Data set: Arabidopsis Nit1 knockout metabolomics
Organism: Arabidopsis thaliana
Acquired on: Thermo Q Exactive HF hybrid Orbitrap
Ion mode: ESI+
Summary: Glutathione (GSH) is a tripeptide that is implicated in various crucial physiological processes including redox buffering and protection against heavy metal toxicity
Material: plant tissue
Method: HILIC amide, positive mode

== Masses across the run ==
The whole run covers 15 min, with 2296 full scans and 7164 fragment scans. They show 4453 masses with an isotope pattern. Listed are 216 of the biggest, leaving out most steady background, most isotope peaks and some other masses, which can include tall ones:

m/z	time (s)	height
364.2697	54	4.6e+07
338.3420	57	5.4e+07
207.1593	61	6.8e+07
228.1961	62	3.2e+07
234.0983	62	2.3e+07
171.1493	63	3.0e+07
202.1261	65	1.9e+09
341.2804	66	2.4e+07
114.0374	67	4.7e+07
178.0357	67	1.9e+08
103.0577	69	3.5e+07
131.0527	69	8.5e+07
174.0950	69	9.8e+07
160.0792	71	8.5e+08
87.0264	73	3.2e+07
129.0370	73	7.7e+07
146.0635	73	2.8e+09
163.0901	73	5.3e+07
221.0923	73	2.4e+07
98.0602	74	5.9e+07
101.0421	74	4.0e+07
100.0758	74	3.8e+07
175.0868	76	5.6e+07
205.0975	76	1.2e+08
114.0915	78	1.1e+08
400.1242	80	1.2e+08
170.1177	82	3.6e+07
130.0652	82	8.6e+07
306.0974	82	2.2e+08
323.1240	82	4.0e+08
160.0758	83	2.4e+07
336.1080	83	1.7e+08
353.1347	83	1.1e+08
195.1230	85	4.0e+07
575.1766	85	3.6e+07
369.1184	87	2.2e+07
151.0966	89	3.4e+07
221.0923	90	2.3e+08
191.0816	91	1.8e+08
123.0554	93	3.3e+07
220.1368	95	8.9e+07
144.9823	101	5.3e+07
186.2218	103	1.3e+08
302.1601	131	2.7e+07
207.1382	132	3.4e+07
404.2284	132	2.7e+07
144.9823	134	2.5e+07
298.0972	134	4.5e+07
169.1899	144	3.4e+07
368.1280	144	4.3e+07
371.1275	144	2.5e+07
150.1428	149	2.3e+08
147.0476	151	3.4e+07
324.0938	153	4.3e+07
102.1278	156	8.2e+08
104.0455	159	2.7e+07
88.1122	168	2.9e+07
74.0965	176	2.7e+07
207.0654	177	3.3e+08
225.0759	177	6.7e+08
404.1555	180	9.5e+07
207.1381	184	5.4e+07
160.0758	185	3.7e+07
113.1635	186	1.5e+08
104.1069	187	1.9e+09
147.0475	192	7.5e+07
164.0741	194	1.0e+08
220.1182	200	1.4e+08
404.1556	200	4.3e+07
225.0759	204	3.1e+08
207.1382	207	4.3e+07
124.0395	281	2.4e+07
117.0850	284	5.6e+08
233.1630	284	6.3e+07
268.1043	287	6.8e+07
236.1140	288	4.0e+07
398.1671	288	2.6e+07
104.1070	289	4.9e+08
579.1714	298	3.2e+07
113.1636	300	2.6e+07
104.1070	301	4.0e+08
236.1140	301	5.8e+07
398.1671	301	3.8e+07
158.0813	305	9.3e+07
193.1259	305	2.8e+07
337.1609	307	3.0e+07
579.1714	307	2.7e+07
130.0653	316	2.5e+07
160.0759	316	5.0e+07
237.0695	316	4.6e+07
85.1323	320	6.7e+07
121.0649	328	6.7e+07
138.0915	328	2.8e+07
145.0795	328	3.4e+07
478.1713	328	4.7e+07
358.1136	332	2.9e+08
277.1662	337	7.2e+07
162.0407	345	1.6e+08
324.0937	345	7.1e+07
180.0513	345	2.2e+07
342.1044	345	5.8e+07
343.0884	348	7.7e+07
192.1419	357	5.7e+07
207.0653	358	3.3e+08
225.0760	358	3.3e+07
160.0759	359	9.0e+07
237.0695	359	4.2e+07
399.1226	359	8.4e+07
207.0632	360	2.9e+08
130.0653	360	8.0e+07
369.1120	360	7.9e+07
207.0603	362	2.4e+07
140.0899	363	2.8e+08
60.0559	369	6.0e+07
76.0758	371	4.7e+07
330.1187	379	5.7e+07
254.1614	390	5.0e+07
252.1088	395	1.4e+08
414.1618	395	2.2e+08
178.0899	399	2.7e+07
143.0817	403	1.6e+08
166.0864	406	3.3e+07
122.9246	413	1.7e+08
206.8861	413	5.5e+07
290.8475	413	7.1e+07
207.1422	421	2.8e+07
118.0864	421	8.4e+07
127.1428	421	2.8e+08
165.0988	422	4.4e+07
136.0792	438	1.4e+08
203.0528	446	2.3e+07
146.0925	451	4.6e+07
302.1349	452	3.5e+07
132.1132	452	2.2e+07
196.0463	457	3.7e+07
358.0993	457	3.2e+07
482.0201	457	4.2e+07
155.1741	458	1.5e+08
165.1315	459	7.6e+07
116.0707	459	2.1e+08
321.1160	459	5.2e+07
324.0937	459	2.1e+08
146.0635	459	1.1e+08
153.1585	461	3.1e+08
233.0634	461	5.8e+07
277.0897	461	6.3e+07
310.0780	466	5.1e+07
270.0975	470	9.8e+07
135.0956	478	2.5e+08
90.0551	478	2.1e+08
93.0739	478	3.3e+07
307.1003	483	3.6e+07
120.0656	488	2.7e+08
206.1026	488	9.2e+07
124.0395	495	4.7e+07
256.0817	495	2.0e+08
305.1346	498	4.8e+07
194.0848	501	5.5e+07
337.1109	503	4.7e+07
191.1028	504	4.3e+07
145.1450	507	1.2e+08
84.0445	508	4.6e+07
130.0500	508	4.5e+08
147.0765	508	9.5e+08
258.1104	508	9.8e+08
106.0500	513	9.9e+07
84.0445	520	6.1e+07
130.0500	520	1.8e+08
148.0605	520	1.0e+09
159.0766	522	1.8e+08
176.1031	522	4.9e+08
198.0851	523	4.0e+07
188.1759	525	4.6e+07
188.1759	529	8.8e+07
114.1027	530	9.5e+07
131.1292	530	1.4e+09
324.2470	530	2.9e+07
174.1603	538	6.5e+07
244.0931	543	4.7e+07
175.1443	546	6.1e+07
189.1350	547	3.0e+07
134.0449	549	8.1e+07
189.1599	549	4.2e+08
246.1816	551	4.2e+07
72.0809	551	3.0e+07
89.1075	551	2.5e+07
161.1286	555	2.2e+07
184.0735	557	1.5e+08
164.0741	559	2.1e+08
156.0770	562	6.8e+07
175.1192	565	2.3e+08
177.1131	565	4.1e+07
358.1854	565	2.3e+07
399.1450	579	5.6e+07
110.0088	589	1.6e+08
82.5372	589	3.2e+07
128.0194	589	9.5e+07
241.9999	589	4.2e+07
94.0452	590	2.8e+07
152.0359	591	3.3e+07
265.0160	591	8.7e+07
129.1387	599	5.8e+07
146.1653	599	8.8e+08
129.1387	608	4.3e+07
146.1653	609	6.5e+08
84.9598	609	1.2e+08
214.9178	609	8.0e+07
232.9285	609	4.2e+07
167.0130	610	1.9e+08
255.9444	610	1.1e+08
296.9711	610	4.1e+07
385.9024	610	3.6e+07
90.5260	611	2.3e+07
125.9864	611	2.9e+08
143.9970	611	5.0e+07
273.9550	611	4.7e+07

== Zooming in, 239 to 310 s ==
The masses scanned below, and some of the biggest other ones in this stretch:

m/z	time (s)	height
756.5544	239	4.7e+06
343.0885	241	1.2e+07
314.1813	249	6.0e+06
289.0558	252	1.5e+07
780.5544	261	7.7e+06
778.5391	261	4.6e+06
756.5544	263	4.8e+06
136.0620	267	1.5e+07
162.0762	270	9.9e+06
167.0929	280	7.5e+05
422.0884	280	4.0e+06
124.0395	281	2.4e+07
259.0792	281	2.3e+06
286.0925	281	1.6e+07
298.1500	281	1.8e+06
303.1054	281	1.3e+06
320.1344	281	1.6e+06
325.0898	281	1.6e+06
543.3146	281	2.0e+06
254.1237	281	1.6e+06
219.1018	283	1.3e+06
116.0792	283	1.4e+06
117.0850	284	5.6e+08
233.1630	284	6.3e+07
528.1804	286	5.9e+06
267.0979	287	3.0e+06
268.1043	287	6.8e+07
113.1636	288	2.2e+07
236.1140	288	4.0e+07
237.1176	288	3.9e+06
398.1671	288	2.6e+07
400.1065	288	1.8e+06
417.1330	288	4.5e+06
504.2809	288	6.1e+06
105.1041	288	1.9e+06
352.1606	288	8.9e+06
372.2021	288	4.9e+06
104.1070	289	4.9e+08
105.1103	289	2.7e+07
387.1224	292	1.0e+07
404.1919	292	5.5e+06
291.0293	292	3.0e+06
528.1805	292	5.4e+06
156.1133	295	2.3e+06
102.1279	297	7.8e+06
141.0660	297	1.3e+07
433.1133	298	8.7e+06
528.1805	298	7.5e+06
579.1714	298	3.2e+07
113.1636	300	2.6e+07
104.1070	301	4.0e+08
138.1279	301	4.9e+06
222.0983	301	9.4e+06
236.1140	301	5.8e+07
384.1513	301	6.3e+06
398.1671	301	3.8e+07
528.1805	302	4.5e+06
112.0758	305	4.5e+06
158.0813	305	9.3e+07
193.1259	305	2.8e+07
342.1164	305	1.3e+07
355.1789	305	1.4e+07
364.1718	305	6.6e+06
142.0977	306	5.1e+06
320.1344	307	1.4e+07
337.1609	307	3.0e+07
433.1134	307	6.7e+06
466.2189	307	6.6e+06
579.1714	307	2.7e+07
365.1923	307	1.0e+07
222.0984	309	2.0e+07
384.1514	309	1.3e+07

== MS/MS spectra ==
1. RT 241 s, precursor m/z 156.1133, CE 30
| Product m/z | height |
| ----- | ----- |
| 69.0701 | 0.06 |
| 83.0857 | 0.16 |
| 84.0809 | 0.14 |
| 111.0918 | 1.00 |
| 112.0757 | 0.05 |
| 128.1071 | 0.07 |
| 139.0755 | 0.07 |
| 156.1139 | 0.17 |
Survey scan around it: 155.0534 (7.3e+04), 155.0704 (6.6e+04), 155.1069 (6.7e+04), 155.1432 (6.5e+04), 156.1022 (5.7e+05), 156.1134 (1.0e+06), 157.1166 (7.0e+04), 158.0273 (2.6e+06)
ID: Likely formula C7H13N3O ([M+H]+, ion C7H14N3O+). Likely class: Carboxylic acids and derivatives.
Peak assignments:
156.1139: precursor
112.0757: C6H10NO+ (CH4N2 lost)
111.0918: C6H11N2+ (CH3NO lost)
84.0809: C5H10N+ (C2H4N2O lost)
83.0857: C6H11+ (CH3N3O lost)
69.0701: C5H9+ (C2H5N3O lost)

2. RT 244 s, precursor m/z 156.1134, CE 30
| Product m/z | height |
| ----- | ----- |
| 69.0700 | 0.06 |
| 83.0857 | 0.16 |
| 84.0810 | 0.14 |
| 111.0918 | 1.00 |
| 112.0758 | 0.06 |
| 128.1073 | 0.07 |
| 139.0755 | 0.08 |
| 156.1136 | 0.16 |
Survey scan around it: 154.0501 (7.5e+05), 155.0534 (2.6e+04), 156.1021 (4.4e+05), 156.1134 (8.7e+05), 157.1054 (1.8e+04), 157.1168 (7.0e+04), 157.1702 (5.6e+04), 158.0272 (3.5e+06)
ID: Likely formula C7H13N3O ([M+H]+, ion C7H14N3O+). Likely class: Carboxylic acids and derivatives.
Peak assignments:
156.1136: precursor
112.0758: C6H10NO+ (CH4N2 lost)
111.0918: C6H11N2+ (CH3NO lost)
84.0810: C5H10N+ (C2H4N2O lost)
83.0857: C6H11+ (CH3N3O lost)
69.0700: C5H9+ (C2H5N3O lost)

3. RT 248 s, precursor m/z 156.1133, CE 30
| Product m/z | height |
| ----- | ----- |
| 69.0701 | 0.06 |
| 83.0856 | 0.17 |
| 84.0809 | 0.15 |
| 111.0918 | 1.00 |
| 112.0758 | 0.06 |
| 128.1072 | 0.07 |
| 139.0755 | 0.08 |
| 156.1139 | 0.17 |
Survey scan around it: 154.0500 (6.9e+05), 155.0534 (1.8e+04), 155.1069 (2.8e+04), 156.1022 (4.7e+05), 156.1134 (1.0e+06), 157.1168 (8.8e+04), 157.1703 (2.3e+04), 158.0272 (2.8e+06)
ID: Likely formula C7H13N3O ([M+H]+, ion C7H14N3O+). Likely class: Carboxylic acids and derivatives.
Peak assignments:
156.1139: precursor
112.0758: C6H10NO+ (CH4N2 lost)
111.0918: C6H11N2+ (CH3NO lost)
84.0809: C5H10N+ (C2H4N2O lost)
83.0856: C6H11+ (CH3N3O lost)
69.0701: C5H9+ (C2H5N3O lost)

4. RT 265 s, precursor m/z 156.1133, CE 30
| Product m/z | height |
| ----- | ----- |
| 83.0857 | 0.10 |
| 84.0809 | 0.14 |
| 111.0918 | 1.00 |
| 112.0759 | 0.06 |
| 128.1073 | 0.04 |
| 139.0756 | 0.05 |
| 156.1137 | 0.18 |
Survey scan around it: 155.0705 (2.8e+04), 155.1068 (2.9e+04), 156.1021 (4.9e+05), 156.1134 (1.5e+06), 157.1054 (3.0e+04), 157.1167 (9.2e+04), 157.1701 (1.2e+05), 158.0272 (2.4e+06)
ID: Likely formula C7H13N3O ([M+H]+, ion C7H14N3O+). Likely class: Carboxylic acids and derivatives.
Peak assignments:
156.1137: precursor
112.0759: C6H10NO+ (CH4N2 lost)
111.0918: C6H11N2+ (CH3NO lost)
84.0809: C5H10N+ (C2H4N2O lost)
83.0857: C6H11+ (CH3N3O lost)

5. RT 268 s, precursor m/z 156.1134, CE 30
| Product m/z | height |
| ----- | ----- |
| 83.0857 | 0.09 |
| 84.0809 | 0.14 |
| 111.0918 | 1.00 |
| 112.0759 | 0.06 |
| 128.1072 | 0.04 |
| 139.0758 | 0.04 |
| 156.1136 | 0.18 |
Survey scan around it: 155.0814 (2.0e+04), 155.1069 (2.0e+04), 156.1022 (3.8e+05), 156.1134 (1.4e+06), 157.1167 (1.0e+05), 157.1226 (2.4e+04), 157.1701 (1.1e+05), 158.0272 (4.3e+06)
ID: Likely formula C7H13N3O ([M+H]+, ion C7H14N3O+). Likely class: Carboxylic acids and derivatives.
Peak assignments:
156.1136: precursor
112.0759: C6H10NO+ (CH4N2 lost)
111.0918: C6H11N2+ (CH3NO lost)
84.0809: C5H10N+ (C2H4N2O lost)
83.0857: C6H11+ (CH3N3O lost)

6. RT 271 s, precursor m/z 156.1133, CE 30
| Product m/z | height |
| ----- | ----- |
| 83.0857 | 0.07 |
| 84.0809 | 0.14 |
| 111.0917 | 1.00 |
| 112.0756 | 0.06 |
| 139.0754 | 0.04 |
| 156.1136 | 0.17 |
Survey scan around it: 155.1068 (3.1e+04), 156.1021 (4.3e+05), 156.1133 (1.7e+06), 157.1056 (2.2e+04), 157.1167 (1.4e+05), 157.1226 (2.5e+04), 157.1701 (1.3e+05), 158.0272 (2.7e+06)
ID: Likely formula C7H13N3O ([M+H]+, ion C7H14N3O+).
Peak assignments:
156.1136: precursor
112.0756: C6H10NO+ (CH4N2 lost)
111.0917: C6H11N2+ (CH3NO lost)
84.0809: C5H10N+ (C2H4N2O lost)
83.0857: C6H11+ (CH3N3O lost)

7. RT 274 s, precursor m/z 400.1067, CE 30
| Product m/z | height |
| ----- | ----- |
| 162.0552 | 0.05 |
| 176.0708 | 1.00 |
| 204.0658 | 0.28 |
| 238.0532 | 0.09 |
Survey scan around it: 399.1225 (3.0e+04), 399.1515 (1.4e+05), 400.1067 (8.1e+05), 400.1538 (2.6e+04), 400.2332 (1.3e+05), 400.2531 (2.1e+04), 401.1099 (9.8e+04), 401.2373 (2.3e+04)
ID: Best ion formula, uncertain: C17H22NO8S+.
Peak assignments:
238.0532: C11H12NO3S+
204.0658: C11H10NO3+
176.0708: C10H10NO2+
162.0552: C9H8NO2+

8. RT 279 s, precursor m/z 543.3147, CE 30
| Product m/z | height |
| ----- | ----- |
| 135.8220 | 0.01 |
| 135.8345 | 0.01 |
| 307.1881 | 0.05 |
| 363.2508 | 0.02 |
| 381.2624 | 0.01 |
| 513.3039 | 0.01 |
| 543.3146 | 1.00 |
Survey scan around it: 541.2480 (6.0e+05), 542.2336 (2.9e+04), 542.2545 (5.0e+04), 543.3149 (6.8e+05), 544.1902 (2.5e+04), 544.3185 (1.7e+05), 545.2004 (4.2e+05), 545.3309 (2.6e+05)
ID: Likely formula C26H48O10 ([M+Na]+, ion C26H48NaO10+).
Peak assignments:
543.3146: precursor
513.3039: C25H46NaO9+ (CH2O lost)
381.2624: C20H38NaO5+
363.2508: C20H36NaO4+
307.1881: C16H28NaO4+

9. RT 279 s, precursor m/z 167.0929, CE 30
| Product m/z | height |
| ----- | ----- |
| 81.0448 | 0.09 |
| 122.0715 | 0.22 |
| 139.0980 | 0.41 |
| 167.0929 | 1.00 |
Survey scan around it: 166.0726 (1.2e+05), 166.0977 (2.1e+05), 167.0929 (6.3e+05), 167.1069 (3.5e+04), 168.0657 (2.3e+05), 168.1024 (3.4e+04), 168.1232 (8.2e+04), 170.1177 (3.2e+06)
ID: Ion formula C7H11N4O+; adduct and structure open.
Peak assignments:
167.0929: precursor
139.0980: C6H11N4+ (CO lost)
122.0715: C6H8N3+ (CH3NO lost)
81.0448: C4H5N2+ (C3H6N2O lost)

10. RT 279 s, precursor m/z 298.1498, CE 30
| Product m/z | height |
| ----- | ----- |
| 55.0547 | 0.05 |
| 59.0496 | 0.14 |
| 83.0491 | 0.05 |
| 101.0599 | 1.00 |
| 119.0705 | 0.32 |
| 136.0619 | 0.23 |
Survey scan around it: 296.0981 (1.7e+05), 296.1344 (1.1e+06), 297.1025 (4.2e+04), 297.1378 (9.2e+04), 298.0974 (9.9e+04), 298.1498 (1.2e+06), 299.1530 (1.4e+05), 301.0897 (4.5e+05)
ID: Likely formula C11H20O8 ([M+NH4]+, ion C11H24NO8+).
Peak assignments:
119.0705: C5H11O3+
101.0599: C5H9O2+
83.0491: C5H7O+
59.0496: C3H7O+
55.0547: C4H7+

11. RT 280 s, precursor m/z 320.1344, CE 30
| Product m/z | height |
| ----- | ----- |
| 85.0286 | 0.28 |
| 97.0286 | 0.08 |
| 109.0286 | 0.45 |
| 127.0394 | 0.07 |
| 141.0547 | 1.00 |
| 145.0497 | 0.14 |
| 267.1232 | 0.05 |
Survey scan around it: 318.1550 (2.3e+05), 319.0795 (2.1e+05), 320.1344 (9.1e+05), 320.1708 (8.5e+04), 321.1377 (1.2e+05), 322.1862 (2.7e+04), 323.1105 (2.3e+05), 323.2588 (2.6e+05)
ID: Likely formula C13H18O8 ([M+NH4]+, ion C13H22NO8+). Likely class: Organooxygen compounds.
Candidates for C13H18O8 [M+NH4]+, with the chance of each:
26% Methoxybenzenediol + O-Hex, COc1cc(O)ccc1OC1OC(CO)C(O)C(O)C1O
13% COc1cc(O)cc(OC2OC(CO)C(O)C(O)C2O)c1
12% Tachioside, COc1cc(OC2OC(CO)C(O)C(O)C2O)ccc1O
7% COc1ccc(O)c(OC2OC(CO)C(O)C(O)C2O)c1
6% COc1c(O)cccc1OC1OC(CO)C(O)C(O)C1O
36% not listed
Peak assignments:
145.0497: C6H9O4+
141.0547: C7H9O3+
127.0394: C6H7O3+
109.0286: C6H5O2+
97.0286: C5H5O2+
85.0286: C4H5O2+

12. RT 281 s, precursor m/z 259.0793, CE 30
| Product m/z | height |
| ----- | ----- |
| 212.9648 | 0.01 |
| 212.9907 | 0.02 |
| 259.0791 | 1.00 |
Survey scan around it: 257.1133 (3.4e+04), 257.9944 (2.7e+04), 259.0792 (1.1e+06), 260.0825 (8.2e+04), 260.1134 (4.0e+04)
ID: Ion formula C9H16NaO7+; adduct and structure open. This ion alone may not settle the call.

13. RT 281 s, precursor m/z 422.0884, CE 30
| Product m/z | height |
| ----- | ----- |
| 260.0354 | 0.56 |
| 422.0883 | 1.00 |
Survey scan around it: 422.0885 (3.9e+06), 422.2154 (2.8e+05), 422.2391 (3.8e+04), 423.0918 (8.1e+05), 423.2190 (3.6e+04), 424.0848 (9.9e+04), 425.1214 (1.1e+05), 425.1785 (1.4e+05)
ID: Best ion formula, uncertain: C17H21NNaO8S+.
Peak assignments:
422.0883: precursor
260.0354: C11H11NNaO3S+

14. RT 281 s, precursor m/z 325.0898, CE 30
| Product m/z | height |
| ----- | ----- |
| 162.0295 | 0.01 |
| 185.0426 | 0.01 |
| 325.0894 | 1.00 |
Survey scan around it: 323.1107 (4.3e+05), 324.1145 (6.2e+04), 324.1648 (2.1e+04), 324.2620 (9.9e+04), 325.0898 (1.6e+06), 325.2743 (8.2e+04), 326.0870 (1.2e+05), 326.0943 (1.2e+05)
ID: Elutes with scan 11, and together they fit one molecule, C13H18O8, as [M+NH4]+ there and [M+Na]+ here. So this ion is probably C13H18NaO8+.
Candidates for C13H18O8 [M+Na]+, with the chance of each:
16% Tachioside, COc1cc(OC2OC(CO)C(O)C(O)C2O)ccc1O
5% COc1cc(O)cc(OC2OC(CO)C(O)C(O)C2O)c1
3% COc1ccc(O)c(OC2OC(CO)C(O)C(O)C2O)c1
76% not listed
Peak assignments:
325.0894: precursor
185.0426: C6H10NaO5+
162.0295: C7H7NaO3+•

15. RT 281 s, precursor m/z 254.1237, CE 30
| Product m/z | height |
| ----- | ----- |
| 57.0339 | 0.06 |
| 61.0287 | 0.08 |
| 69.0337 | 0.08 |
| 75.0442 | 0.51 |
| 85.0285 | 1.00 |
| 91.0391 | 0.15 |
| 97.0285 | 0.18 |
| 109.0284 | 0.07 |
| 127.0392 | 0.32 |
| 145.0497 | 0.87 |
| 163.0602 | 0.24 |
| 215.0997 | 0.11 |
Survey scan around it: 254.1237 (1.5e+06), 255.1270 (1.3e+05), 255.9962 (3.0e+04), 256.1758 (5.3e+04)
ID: Likely formula C9H16O7 ([M+NH4]+, ion C9H20NO7+).
Candidates for C9H16O7 [M+NH4]+, with the chance of each:
14% CC(=O)COC1OC(CO)C(O)C(O)C1O
8% 2-(hydroxymethyl)-6-(oxiran-2-ylmethoxy)oxane-3,4,5-triol, OCC1OC(OCC2CO2)C(O)C(O)C1O
3% COC1COC2C(O1)OC(CO)C(O)C2O
75% not listed
Peak assignments:
163.0602: C6H11O5+ (C3H9NO2 lost)
145.0497: C6H9O4+
127.0392: C6H7O3+
109.0284: C6H5O2+
97.0285: C5H5O2+
91.0391: C3H7O3+
85.0285: C4H5O2+
75.0442: C3H7O2+
69.0337: C4H5O+
61.0287: C2H5O2+
57.0339: C3H5O+

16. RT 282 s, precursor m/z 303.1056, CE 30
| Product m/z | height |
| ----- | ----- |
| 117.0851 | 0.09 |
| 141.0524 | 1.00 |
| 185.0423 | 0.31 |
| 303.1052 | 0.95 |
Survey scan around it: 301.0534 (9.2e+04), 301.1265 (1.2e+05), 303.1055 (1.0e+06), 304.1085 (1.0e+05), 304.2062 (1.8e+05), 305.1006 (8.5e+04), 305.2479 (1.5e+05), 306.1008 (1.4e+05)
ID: Comes out with scan 10, and together they fit one molecule, C11H20O8, as [M+NH4]+ there and [M+Na]+ here. That would make the ion C11H20NaO8+.
Peak assignments:
303.1052: precursor
185.0423: C6H10NaO5+
141.0524: C5H10NaO3+

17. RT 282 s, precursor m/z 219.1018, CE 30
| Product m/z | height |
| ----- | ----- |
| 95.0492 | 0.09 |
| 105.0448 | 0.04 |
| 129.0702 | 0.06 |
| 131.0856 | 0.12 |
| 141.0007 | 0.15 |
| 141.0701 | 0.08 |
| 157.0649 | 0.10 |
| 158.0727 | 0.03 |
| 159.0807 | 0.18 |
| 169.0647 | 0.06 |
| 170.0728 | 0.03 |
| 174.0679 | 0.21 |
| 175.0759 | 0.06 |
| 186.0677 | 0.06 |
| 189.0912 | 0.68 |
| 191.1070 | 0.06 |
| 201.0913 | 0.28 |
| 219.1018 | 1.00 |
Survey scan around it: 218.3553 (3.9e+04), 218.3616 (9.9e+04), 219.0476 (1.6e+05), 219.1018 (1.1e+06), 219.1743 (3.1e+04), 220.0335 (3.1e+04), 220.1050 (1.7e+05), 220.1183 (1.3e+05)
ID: Ion formula C13H15O3+; adduct and structure open.
Peak assignments:
219.1018: precursor
201.0913: C13H13O2+ (H2O lost)
191.1070: C12H15O2+ (CO lost)
189.0912: C12H13O2+ (CH2O lost)
175.0759: C11H11O2+ (C2H4O lost)
174.0679: C11H10O2+•
169.0647: C12H9O+
159.0807: C11H11O+ (C2H4O2 lost)
157.0649: C11H9O+ (C2H6O2 lost)
141.0701: C11H9+ (C2H6O3 lost)
131.0856: C10H11+ (C3H4O3 lost)
129.0702: C10H9+ (C3H6O3 lost)
95.0492: C6H7O+

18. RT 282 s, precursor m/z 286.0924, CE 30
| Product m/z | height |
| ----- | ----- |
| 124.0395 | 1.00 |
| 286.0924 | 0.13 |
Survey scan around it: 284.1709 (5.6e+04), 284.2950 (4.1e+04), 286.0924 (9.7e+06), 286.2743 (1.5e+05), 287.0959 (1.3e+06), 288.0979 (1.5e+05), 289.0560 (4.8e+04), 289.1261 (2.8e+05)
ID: Ion formula C12H16NO7+; adduct and structure open.
Candidates, with the chance of each:
15% N-Glucosylnicotinate, O=C(O)c1ccc[n+](C2OC(CO)C(O)C(O)C2O)c1 as [M]+
7% O=CC(O)C(O)C(O)C(O)COC(=O)c1ccncc1 as [M+H]+
4% Buchananine, O=C(OCC1OC(O)C(O)C(O)C1O)c1cccnc1 as [M+H]+
74% not listed
Peak assignments:
286.0924: precursor
124.0395: C6H6NO2+

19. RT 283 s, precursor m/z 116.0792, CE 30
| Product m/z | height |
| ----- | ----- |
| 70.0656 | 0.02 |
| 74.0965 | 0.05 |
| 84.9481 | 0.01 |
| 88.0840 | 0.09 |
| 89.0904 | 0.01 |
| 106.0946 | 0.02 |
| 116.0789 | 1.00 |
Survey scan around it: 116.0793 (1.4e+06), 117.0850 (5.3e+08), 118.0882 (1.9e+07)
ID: Precursor loses CO to 88.0840. Formula: undetermined. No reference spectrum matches.

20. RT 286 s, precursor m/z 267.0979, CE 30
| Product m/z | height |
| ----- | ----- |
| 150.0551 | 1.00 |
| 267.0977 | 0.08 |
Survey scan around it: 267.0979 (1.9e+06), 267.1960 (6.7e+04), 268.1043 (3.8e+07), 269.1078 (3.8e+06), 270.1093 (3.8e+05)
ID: Likely formula C12H14N2O5 ([M+H]+, ion C12H15N2O5+).
Candidates for C12H14N2O5 [M+H]+, with the chance of each:
16% O=C(O)CCC(=O)NC(Cc1ccncc1)C(=O)O (in silico)
84% not listed
Peak assignments:
267.0977: precursor
150.0551: C8H8NO2+

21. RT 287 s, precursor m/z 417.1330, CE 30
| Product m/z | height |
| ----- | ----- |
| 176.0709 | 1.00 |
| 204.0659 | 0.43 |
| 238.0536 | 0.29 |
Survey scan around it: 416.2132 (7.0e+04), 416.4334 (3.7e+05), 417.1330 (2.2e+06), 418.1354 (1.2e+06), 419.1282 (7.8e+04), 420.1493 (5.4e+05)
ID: Formula: undetermined. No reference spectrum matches.

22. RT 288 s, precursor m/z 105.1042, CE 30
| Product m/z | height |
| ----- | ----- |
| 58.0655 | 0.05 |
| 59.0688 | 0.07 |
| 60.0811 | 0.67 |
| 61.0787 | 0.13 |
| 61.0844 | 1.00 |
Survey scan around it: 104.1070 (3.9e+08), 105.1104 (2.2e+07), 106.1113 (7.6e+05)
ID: Fragments with one fitting formula: 60.0811 C3H10N+, 58.0655 C3H8N+. Formula: undetermined. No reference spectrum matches. The spectrum may be mixed.

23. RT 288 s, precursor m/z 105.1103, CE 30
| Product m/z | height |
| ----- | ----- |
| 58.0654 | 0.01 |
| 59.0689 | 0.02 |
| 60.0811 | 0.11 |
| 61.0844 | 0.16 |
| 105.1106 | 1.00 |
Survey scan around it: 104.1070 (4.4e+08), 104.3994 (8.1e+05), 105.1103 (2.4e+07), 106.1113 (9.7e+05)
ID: Best ion formula, uncertain: C5H14NO+. The selected precursor is its M+1 isotope peak.

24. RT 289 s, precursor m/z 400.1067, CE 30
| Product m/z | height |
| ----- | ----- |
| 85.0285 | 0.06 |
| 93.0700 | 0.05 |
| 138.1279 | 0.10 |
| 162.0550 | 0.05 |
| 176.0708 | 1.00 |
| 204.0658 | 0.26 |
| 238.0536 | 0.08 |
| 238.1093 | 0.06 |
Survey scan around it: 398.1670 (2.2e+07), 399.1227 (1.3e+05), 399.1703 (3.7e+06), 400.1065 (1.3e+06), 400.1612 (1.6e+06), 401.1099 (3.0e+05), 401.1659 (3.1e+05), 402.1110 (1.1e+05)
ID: Best ion formula, uncertain: C17H22NO8S+. The spectrum may be mixed.
Peak assignments:
238.0536: C11H12NO3S+
204.0658: C11H10NO3+
176.0708: C10H10NO2+
162.0550: C9H8NO2+
138.1279: C9H16N+
93.0700: C7H9+
85.0285: C4H5O2+

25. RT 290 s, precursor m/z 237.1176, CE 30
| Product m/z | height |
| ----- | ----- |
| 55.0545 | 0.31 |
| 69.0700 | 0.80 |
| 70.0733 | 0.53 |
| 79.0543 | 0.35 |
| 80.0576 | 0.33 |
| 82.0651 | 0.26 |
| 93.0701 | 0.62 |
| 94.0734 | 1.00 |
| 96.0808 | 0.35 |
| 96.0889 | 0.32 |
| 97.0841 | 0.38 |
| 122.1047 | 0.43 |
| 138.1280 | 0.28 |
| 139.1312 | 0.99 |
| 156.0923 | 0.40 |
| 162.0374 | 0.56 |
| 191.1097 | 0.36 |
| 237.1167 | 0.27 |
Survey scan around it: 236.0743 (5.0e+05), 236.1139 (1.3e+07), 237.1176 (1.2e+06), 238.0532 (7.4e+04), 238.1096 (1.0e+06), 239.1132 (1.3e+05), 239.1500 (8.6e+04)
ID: Fragments with one fitting formula: 96.0808 C6H10N+, 82.0651 C5H8N+, 69.0700 C5H9+, 55.0545 C4H7+. Formula: undetermined. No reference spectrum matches.

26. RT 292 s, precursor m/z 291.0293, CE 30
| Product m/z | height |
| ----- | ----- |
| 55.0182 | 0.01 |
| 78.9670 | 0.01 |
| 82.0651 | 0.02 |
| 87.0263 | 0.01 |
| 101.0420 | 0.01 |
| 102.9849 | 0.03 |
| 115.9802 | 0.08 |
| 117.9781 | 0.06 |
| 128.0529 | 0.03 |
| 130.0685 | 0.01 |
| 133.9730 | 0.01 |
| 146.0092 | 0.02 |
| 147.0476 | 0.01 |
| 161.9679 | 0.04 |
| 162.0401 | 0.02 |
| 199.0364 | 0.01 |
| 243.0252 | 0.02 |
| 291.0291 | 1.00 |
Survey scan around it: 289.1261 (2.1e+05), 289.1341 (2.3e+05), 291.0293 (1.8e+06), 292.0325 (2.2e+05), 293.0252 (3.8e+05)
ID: Precursor loses CH4S to 243.0252. Fragments with one fitting formula: 82.0651 C5H8N+, 55.0182 C3H3O+. Formula: undetermined. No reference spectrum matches.

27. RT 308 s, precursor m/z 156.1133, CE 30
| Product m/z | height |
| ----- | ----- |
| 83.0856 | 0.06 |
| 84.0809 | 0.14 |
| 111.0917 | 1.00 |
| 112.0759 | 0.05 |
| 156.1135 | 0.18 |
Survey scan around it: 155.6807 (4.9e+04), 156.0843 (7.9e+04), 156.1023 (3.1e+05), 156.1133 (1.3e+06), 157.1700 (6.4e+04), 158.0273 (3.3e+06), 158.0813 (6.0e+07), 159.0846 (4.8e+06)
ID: Ion formula C7H14N3O+; adduct and structure open. Likely class: Carboxylic acids and derivatives.
Peak assignments:
156.1135: precursor
112.0759: C6H10NO+ (CH4N2 lost)
111.0917: C6H11N2+ (CH3NO lost)
84.0809: C5H10N+ (C2H4N2O lost)
83.0856: C6H11+ (CH3N3O lost)

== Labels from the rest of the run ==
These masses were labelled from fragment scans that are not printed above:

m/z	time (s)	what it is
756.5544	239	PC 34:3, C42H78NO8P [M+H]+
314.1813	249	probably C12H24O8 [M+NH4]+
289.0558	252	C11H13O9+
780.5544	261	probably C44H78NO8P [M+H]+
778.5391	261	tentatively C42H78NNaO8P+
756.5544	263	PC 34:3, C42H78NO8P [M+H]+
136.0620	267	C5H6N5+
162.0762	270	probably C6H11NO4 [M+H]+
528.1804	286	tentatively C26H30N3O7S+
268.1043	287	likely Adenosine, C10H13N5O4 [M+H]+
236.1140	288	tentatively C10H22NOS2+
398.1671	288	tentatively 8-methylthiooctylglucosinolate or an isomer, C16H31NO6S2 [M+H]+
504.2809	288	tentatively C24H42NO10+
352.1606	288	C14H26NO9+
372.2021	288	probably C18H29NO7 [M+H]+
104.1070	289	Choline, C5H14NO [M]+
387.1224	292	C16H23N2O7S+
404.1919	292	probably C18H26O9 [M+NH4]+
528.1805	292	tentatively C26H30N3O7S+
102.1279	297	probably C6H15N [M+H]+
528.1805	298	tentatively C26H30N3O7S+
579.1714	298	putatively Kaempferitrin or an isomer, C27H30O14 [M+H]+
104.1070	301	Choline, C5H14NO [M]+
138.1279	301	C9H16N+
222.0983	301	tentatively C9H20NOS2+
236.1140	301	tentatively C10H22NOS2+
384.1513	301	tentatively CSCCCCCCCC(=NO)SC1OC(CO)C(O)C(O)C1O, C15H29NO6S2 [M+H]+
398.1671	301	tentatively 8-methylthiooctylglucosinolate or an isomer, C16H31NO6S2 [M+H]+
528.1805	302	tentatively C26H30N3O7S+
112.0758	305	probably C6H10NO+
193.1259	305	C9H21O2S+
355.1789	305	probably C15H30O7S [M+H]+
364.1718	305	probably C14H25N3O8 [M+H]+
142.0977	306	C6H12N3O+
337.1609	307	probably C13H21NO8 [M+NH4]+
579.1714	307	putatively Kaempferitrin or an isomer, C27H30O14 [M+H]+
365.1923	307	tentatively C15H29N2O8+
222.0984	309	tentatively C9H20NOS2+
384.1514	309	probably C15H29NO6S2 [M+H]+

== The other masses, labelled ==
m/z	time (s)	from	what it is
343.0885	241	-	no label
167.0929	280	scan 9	C7H11N4O+
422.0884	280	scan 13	tentatively C17H21NNaO8S+
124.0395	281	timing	probably an in-source fragment of the molecule that gives 286.0925 (C12H16NO7+)
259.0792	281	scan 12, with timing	probably [M+Na]+ of the molecule that gives 254.1237 (C9H16O7)
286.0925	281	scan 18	C12H16NO7+
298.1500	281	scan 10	probably C11H20O8 [M+NH4]+
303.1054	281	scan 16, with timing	probably [M+Na]+ of the molecule that gives 298.1500 (C11H20O8)
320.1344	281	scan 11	probably C13H18O8 [M+NH4]+
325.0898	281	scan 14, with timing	probably [M+Na]+ of the molecule that gives 320.1344 (C13H18O8)
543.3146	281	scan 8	probably C26H48O10 [M+Na]+
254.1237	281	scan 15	probably C9H16O7 [M+NH4]+
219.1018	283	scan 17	C13H15O3+
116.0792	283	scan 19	no label
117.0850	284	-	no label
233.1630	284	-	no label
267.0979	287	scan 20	probably C12H14N2O5 [M+H]+
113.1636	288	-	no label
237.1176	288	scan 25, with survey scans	probably an isotope peak of 236.1140
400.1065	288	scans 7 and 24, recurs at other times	tentatively C17H22NO8S+ (perhaps background, or a peak's tail)
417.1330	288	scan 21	no label
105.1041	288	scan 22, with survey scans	probably an isotope peak of 104.1070
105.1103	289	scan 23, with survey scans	probably an isotope peak of 104.1070
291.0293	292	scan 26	no label
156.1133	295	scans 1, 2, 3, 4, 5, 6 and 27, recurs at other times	probably C7H13N3O [M+H]+ (perhaps background, or a peak's tail)
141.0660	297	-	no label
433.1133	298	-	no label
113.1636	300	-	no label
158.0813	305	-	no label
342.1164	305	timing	probably [M+Na]+ of the molecule that gives 337.1609 (C13H21NO8)
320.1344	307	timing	probably [M+H]+ of the molecule that gives 337.1609 (C13H21NO8)
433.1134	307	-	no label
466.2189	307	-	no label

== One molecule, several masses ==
- At 281 s, 2 masses probably come from one molecule, C11H20O8: 298.1500 [M+NH4]+ and 303.1054 [M+Na]+.
- At 281 s, 2 masses probably come from one molecule, C13H18O8: 320.1344 [M+NH4]+ and 325.0898 [M+Na]+.
- At 281 s, 2 masses probably come from one molecule, C9H16O7: 254.1237 [M+NH4]+ and 259.0792 [M+Na]+.
- At 307 s, 3 masses probably come from one molecule, C13H21NO8: 337.1609 [M+NH4]+, 320.1344 [M+H]+ and 342.1164 [M+Na]+.